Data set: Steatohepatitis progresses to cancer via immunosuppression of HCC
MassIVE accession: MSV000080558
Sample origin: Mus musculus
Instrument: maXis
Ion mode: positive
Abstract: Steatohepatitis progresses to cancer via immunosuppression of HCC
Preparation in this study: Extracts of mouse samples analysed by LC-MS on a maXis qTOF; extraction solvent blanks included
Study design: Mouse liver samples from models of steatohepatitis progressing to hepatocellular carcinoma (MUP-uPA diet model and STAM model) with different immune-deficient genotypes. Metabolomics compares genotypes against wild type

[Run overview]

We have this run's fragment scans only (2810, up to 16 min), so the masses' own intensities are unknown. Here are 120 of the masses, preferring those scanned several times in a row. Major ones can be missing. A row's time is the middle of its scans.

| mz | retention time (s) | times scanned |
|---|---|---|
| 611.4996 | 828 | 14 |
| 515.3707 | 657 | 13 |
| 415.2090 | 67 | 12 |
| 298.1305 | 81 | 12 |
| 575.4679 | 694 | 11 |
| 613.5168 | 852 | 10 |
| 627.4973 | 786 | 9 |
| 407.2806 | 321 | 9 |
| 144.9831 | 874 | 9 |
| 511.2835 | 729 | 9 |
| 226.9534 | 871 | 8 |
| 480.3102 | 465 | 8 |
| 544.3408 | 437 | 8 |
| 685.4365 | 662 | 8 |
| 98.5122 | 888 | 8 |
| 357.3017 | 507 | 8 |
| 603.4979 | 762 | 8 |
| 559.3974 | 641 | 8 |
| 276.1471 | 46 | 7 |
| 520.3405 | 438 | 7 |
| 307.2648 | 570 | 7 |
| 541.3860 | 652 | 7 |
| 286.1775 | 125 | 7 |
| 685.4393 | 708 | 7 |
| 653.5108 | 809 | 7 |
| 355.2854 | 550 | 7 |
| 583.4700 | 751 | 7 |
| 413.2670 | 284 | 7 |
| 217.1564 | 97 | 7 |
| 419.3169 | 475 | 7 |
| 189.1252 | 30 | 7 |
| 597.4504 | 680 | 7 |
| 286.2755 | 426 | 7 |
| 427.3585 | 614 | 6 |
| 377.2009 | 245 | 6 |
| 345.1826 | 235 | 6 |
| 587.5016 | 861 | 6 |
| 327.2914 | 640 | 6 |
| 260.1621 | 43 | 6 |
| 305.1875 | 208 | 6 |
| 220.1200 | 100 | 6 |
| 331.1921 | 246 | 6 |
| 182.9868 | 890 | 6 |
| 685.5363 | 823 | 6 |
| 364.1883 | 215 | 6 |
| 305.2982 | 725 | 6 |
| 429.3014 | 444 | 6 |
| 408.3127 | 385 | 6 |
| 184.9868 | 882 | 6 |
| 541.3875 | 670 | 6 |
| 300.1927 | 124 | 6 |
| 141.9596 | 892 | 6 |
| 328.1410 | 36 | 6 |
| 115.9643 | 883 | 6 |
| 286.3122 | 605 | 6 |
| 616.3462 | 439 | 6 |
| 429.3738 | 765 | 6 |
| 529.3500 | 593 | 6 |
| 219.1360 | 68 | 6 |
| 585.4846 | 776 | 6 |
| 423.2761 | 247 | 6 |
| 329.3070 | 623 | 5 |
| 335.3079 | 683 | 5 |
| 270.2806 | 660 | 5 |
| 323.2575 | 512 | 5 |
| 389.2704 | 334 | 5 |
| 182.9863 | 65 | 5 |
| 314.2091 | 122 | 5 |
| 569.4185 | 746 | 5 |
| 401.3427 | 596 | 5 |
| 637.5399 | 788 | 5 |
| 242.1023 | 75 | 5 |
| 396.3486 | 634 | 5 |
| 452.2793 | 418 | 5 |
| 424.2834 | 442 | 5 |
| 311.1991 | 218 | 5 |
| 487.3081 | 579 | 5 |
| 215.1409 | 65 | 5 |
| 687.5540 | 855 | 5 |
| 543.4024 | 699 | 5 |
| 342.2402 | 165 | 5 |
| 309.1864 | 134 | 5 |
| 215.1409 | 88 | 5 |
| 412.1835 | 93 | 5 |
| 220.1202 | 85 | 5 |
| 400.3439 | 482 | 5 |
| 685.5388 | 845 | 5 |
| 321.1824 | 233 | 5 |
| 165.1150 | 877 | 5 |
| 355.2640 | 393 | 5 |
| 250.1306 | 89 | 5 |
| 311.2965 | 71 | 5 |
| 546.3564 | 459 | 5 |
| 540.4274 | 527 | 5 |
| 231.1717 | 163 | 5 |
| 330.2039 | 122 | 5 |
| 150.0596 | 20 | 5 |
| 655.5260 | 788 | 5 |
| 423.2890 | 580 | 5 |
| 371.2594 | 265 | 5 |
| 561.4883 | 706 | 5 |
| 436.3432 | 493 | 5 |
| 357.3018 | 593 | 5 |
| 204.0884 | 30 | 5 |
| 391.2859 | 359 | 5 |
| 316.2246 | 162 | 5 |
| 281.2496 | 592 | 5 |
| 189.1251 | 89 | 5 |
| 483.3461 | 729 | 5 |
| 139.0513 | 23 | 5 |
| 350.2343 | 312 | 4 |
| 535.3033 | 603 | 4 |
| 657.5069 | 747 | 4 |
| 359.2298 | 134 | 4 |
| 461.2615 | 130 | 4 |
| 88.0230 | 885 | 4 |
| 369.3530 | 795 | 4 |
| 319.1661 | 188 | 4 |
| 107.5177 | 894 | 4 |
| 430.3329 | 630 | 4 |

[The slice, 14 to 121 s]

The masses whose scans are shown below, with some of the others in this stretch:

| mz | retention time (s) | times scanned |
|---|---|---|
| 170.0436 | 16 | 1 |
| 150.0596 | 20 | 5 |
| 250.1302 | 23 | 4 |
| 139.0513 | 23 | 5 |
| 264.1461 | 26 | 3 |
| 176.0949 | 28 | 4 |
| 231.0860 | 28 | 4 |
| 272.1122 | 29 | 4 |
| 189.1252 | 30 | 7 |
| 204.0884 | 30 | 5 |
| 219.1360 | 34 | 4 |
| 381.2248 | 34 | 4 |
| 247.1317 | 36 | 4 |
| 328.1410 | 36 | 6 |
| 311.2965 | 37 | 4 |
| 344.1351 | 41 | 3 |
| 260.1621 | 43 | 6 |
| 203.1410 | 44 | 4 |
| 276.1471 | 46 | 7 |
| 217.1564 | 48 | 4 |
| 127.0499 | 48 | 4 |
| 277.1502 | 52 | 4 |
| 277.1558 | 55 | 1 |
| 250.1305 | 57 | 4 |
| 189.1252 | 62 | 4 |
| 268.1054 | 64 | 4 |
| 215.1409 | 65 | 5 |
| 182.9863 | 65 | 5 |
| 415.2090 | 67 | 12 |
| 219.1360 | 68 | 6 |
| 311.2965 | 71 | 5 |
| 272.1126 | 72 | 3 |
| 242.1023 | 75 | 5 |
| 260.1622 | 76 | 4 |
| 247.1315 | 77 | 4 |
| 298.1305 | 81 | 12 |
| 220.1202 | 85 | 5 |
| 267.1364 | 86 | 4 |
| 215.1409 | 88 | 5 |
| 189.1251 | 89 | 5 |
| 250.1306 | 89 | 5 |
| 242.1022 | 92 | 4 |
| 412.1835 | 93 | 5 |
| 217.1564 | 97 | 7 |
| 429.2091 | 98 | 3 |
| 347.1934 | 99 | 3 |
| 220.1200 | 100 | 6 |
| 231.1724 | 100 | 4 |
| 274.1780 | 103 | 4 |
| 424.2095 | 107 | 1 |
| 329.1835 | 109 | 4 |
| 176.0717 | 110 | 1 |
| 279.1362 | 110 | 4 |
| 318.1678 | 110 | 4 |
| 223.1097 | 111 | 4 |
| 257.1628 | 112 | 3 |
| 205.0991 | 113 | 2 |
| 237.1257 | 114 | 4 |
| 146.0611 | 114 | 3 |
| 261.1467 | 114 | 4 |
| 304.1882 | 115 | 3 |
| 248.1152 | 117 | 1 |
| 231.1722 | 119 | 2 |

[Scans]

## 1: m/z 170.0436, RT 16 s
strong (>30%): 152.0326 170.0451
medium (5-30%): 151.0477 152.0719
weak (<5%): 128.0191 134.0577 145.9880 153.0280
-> [M+Na]+ of C5H9NO4, probably glutamic acid, NC(CCC(=O)O)C(=O)O. Estimated probability 0.87. Likely class: Carboxylic acids and derivatives. Another ion of the same compound would help confirm this.

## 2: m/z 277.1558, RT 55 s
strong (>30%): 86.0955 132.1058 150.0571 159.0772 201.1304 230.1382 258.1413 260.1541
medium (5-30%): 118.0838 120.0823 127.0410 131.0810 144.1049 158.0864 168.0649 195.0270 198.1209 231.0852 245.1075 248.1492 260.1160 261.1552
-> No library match. Formula: undetermined. Low-mass fragments fit 86.0955 C5H12N+. Possible markers: 86.0955 (leucine or isoleucine immonium).

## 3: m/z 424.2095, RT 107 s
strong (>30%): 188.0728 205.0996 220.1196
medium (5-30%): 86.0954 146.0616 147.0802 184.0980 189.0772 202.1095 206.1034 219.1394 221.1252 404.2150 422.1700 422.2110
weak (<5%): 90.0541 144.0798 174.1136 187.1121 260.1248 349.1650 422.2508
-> Best ion formula, uncertain: C18H31N3NaO7+. Another ion of the same compound would help confirm this. Estimated probability 0.62.

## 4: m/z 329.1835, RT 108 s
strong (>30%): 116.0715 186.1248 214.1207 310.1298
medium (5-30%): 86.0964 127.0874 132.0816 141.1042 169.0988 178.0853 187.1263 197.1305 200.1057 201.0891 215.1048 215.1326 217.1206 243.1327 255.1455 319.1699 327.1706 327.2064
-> Fragments: 214.1207 C9H16N3O3+, 186.1248 C8H16N3O2+, 116.0715 C5H10NO2+. Tentatively Asn-Val-Pro, CC(C)C(NC(=O)C(N)CC(N)=O)C(=O)N1CCCC1C(=O)O or a related isomer (C14H24N4O5, [M+H]+). Estimated probability 0.50.
Possible structures for C14H24N4O5 [M+H]+ (probability):
- Asn-Val-Pro, CC(C)C(NC(=O)C(N)CC(N)=O)C(=O)N1CCCC1C(=O)O 43%
- something else 57%

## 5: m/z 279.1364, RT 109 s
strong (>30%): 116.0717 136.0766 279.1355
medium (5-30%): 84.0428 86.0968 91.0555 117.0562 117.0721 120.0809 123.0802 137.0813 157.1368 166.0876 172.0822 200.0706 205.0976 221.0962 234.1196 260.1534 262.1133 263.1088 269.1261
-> Tentatively tyrosyl-proline, NC(Cc1ccc(O)cc1)C(=O)N1CCCC1C(=O)O or a related isomer (C14H18N2O4, [M+H]+). Estimated probability 0.65. Likely class: Carboxylic acids and derivatives.
Possible structures for C14H18N2O4 [M+H]+ (probability):
- tyrosyl-proline, NC(Cc1ccc(O)cc1)C(=O)N1CCCC1C(=O)O 22%
- something else 78%

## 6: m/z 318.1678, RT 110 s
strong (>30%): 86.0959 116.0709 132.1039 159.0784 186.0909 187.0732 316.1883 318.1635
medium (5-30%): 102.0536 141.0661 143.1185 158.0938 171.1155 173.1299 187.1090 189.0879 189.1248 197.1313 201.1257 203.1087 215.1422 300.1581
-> Likely formula C13H23N3O6 ([M+H]+, ion C13H24N3O6+). This scan alone may not settle the call. Estimated probability 0.91.

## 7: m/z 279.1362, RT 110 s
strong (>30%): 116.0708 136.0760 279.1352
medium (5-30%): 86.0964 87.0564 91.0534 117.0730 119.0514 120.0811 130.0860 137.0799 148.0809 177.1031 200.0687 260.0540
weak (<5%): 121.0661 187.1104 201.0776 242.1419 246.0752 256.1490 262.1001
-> Likely formula C14H18N2O4 ([M+H]+, ion C14H19N2O4+). Estimated probability 0.83.
Possible structures for C14H18N2O4 [M+H]+ (probability):
- tyrosyl-proline, NC(Cc1ccc(O)cc1)C(=O)N1CCCC1C(=O)O 15%
- something else 85%

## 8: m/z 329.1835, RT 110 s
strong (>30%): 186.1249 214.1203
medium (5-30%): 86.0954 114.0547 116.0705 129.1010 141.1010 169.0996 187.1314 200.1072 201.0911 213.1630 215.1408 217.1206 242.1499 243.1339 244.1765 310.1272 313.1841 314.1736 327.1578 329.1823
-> Fragments: 214.1203 C9H16N3O3+, 186.1249 C8H16N3O2+, 86.0954 C5H12N+. Likely formula C14H24N4O5 ([M+H]+, ion C14H25N4O5+). Estimated probability 0.75.
Possible structures for C14H24N4O5 [M+H]+ (probability):
- Asn-Val-Pro, CC(C)C(NC(=O)C(N)CC(N)=O)C(=O)N1CCCC1C(=O)O 19%
- something else 81%

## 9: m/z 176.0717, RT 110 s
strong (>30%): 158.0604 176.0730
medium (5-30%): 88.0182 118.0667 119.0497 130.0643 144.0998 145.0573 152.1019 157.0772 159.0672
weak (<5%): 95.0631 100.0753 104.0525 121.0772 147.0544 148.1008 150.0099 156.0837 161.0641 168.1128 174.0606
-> Fragments: 158.0604 C10H8NO+, 130.0643 C9H8N+, 119.0497 C8H7O+, 118.0667 C8H8N+. Likely formula C10H9NO2 ([M+H]+, ion C10H10NO2+). Estimated probability 0.83.

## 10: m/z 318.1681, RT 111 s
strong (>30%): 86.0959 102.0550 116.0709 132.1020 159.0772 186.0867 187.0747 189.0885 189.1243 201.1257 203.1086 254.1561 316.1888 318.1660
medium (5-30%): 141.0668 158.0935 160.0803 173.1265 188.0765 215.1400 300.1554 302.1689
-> Likely formula C13H23N3O6 ([M+H]+, ion C13H24N3O6+). This scan alone may not settle the call. Estimated probability 0.91.

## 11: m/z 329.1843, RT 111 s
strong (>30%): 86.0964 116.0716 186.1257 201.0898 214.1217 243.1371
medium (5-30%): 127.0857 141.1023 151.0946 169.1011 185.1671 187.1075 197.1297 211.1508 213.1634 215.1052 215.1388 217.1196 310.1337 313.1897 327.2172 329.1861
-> Assigned product ions: 186.1257 C8H16N3O2+, 116.0716 C5H10NO2+, 86.0964 C5H12N+. Likely formula C14H24N4O5 ([M+H]+, ion C14H25N4O5+). Estimated probability 0.74.
Possible structures for C14H24N4O5 [M+H]+ (probability):
- Asn-Val-Pro, CC(C)C(NC(=O)C(N)CC(N)=O)C(=O)N1CCCC1C(=O)O 19%
- something else 81%

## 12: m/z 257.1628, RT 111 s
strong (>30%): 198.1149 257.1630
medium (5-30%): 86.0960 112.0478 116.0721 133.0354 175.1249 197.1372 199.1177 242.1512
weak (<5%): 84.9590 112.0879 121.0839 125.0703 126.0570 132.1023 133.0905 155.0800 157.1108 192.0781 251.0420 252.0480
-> Likely formula C11H20N4O3 ([M+H]+, ion C11H21N4O3+). This scan alone may not settle the call. Estimated probability 0.76.

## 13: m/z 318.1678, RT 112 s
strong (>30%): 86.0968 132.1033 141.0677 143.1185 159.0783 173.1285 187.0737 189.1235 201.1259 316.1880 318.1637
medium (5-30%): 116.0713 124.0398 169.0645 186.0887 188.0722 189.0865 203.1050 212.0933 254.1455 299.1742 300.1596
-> Likely formula C13H23N3O6 ([M+H]+, ion C13H24N3O6+). Estimated probability 0.96.

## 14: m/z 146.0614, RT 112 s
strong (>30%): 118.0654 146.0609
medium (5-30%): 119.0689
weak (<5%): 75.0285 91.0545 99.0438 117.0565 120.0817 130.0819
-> Composition C9H8NO+; not identified further. Estimated probability 1.00.

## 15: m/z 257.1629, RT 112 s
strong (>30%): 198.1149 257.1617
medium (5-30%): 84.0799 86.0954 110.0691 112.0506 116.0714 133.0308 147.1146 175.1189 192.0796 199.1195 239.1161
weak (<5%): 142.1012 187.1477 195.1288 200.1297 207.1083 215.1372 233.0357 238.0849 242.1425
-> Likely formula C11H20N4O3 ([M+H]+, ion C11H21N4O3+). Estimated probability 0.85. Likely class: Carboxylic acids and derivatives. This scan alone may not settle the call.
Possible structures for C11H20N4O3 [M+H]+ (probability):
- N=C(N)NCCCCC(=O)N1CCCC1C(=O)O (in silico) 10%
- something else 90%

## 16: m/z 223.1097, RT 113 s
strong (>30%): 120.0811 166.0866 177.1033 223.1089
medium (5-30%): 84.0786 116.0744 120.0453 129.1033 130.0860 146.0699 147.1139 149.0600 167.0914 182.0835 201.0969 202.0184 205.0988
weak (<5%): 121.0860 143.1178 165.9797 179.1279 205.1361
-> Losses: H2O (water) to 205.0988, CH2O2 (formic acid (or H2O + CO)) to 177.1033. Characteristic ions: 120.0811 phenylalanine immonium. Formula C11H14N2O3, ion [M+H]+. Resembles Glycyl-L-phenylalanine (NCC(=O)NC(Cc1ccccc1)C(=O)O) but not peak for peak; possibly an isomer. Compound class: Organic acids and derivatives / Carboxylic acids and derivatives.

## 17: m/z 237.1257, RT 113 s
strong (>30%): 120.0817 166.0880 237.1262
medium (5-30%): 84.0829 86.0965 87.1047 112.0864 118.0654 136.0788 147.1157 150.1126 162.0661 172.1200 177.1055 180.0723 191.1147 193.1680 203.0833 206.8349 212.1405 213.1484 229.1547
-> Likely formula C12H16N2O3 ([M+H]+, ion C12H17N2O3+). Estimated probability 0.83.
Possible structures for C12H16N2O3 [M+H]+ (probability):
- Ala-phe, CC(N)C(=O)NC(Cc1ccccc1)C(=O)O 32%
- beta-Ala-Phe, NCCC(=O)NC(Cc1ccccc1)C(=O)O 15%
- 2-(ethylcarbamoylamino)-3-phenylpropanoic acid, CCNC(=O)NC(Cc1ccccc1)C(=O)O 4%
- something else 49%

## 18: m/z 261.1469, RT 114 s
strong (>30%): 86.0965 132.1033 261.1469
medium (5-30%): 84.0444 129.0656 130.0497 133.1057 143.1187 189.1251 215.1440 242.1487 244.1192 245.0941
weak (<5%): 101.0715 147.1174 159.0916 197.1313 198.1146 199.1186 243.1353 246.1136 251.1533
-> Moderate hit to gamma-Glutamylleucine, CC(C)CC(N=C(O)CCC(N)C(=O)O)C(=O)O; C11H20N2O5 as [M+H]+. The formula is firmer than the structure. Class: Organic acids and derivatives / Carboxylic acids and derivatives.

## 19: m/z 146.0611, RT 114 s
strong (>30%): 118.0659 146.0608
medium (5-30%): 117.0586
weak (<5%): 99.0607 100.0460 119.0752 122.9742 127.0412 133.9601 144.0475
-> Composition C9H8NO+; not identified further. Estimated probability 1.00.

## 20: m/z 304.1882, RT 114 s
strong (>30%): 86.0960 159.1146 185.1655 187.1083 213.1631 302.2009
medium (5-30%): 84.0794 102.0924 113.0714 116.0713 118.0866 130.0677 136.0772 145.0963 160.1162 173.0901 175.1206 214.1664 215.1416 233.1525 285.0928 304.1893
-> Likely formula C13H25N3O5 ([M+H]+, ion C13H26N3O5+). Estimated probability 0.91.

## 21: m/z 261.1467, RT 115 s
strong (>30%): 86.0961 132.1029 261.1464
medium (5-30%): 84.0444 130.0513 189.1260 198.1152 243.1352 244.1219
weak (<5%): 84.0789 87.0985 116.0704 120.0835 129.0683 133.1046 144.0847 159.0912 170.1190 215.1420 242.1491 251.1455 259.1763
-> Losses: H3N (ammonia) to 244.1219. Diagnostic: 86.0961 leucine/isoleucine immonium. Level 3: C11H20N2O5 | [M+H]+ | gamma-Glutamylleucine or isomer | C(C)(C)CC(N=C(O)CCC(N)C(=O)O)C(=O)O

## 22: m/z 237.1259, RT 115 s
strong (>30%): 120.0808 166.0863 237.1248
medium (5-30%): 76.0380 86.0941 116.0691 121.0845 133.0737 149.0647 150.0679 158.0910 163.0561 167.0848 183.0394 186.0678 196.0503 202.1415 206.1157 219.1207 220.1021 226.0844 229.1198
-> Likely formula C12H16N2O3 ([M+H]+, ion C12H17N2O3+). Estimated probability 0.87. Likely class: Carboxylic acids and derivatives.
Possible structures for C12H16N2O3 [M+H]+ (probability):
- Ala-phe, CC(N)C(=O)NC(Cc1ccccc1)C(=O)O 22%
- beta-Ala-Phe, NCCC(=O)NC(Cc1ccccc1)C(=O)O 15%
- something else 63%

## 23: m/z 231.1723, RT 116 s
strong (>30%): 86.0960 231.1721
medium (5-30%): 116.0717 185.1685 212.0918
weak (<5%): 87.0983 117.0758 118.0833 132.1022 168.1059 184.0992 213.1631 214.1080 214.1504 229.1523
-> Likely formula C11H22N2O3 ([M+H]+, ion C11H23N2O3+). Estimated probability 0.92. Likely class: Carboxylic acids and derivatives. This scan alone may not settle the call.

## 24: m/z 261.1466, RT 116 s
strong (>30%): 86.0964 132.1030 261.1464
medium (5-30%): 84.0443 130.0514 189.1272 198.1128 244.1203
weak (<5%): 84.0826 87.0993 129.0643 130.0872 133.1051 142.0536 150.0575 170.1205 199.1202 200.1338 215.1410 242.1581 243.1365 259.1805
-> Likely formula C11H20N2O5 ([M+H]+, ion C11H21N2O5+). Estimated probability 0.75.
Possible structures for C11H20N2O5 [M+H]+ (probability):
- gamma-Glutamylleucine, CC(C)CC(NC(=O)CCC(N)C(=O)O)C(=O)O 14%
- gamma-Glu-Ile, CCC(C)C(NC(=O)CCC(N)C(=O)O)C(=O)O 8%
- something else 78%

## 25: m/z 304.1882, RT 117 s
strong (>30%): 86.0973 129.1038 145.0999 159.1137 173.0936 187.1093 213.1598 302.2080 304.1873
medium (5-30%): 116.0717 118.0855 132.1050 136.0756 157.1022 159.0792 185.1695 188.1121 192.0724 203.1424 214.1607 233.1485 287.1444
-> Peaks explained: 173.0936 C7H13N2O3+, 159.1137 C7H15N2O2+, 86.0973 C5H12N+. Likely formula C13H25N3O5 ([M+H]+, ion C13H26N3O5+). Estimated probability 0.77.

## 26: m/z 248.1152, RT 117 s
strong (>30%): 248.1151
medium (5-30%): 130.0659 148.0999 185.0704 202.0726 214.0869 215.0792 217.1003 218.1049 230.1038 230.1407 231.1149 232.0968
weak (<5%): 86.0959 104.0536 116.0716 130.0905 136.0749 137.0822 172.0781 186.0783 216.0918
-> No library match. Formula: undetermined. Mass differences fit H2O to 230.1038, CH2O to 218.1049, C2H6O to 202.0726, C5H8O4 to 116.0716. Low-mass fragments fit 116.0716 C5H10NO2+, 86.0959 C5H12N+. Possible markers: 86.0959 (leucine or isoleucine immonium).

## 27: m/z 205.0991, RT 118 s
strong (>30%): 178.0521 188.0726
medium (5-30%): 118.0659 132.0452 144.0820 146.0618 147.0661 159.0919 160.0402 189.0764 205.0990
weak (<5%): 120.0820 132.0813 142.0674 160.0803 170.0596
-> Likely formula C11H12N2O2 ([M+H]+, ion C11H13N2O2+). Estimated probability 0.76.

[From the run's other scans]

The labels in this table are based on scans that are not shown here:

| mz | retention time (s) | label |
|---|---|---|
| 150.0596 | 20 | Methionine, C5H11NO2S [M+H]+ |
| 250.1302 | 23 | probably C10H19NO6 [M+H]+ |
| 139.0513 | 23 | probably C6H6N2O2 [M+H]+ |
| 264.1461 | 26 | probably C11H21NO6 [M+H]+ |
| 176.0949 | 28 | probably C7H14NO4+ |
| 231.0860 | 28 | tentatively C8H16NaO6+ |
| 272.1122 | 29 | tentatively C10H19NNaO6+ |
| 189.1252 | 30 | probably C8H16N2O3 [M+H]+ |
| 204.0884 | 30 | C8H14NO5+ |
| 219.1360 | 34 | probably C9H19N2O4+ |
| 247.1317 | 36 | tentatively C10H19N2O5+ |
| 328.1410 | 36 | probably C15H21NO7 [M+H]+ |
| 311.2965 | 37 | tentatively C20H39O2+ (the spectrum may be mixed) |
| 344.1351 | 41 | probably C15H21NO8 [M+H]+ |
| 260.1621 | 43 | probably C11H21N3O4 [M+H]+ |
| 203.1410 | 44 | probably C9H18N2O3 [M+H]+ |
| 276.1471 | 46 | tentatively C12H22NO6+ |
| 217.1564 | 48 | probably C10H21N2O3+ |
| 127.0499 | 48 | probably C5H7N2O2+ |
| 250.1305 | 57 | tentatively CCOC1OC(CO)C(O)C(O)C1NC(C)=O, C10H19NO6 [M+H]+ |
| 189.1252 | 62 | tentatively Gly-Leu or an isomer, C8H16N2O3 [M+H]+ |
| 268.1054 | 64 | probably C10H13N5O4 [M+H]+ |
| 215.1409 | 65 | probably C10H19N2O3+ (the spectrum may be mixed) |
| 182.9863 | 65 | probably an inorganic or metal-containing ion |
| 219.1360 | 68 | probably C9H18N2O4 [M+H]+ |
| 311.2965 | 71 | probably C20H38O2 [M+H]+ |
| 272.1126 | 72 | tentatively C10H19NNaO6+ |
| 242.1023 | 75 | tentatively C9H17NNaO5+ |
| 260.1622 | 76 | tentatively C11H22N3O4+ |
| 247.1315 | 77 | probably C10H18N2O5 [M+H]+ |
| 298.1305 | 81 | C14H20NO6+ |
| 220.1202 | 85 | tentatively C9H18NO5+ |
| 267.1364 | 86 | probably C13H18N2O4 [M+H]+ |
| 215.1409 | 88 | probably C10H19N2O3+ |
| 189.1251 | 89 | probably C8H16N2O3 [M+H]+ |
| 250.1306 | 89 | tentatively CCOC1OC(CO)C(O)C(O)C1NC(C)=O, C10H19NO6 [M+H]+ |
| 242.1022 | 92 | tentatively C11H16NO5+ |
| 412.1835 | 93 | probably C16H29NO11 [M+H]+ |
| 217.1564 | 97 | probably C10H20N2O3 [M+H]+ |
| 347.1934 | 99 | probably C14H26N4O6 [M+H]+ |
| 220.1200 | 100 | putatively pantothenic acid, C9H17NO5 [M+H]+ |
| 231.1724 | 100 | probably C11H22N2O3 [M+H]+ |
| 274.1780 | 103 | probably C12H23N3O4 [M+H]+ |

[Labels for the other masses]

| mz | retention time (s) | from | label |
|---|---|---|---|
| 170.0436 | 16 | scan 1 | likely glutamic acid, C5H9NO4 [M+Na]+ |
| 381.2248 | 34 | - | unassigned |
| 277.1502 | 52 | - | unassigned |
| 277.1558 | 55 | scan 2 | unassigned |
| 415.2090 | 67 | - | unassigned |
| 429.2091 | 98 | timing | probably [M+NH4]+ of the molecule that gives 412.1835 (C16H29NO11) |
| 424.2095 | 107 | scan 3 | tentatively C18H31N3NaO7+ |
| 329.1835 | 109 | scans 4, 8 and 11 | tentatively Asn-Val-Pro or an isomer, C14H24N4O5 [M+H]+ |
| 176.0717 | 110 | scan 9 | probably C10H9NO2 [M+H]+ |
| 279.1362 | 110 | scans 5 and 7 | tentatively tyrosyl-proline or an isomer, C14H18N2O4 [M+H]+ |
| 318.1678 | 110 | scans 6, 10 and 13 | probably C13H23N3O6 [M+H]+ |
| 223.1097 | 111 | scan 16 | tentatively Glycyl-L-phenylalanine or an isomer, C11H14N2O3 [M+H]+ |
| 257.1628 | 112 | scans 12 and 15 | probably C11H20N4O3 [M+H]+ |
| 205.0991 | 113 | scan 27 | probably C11H12N2O2 [M+H]+ |
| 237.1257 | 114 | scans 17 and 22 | probably C12H16N2O3 [M+H]+ |
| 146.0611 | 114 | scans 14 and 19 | C9H8NO+ |
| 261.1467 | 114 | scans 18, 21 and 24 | tentatively gamma-Glutamylleucine or an isomer, C11H20N2O5 [M+H]+ |
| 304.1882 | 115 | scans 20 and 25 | probably C13H25N3O5 [M+H]+ |
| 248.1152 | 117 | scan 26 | unassigned |
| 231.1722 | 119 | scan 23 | probably C11H22N2O3 [M+H]+ |

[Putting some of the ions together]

- At 93 s, 2 masses probably come from one molecule, C16H29NO11: 412.1835 [M+H]+ and 429.2091 [M+NH4]+.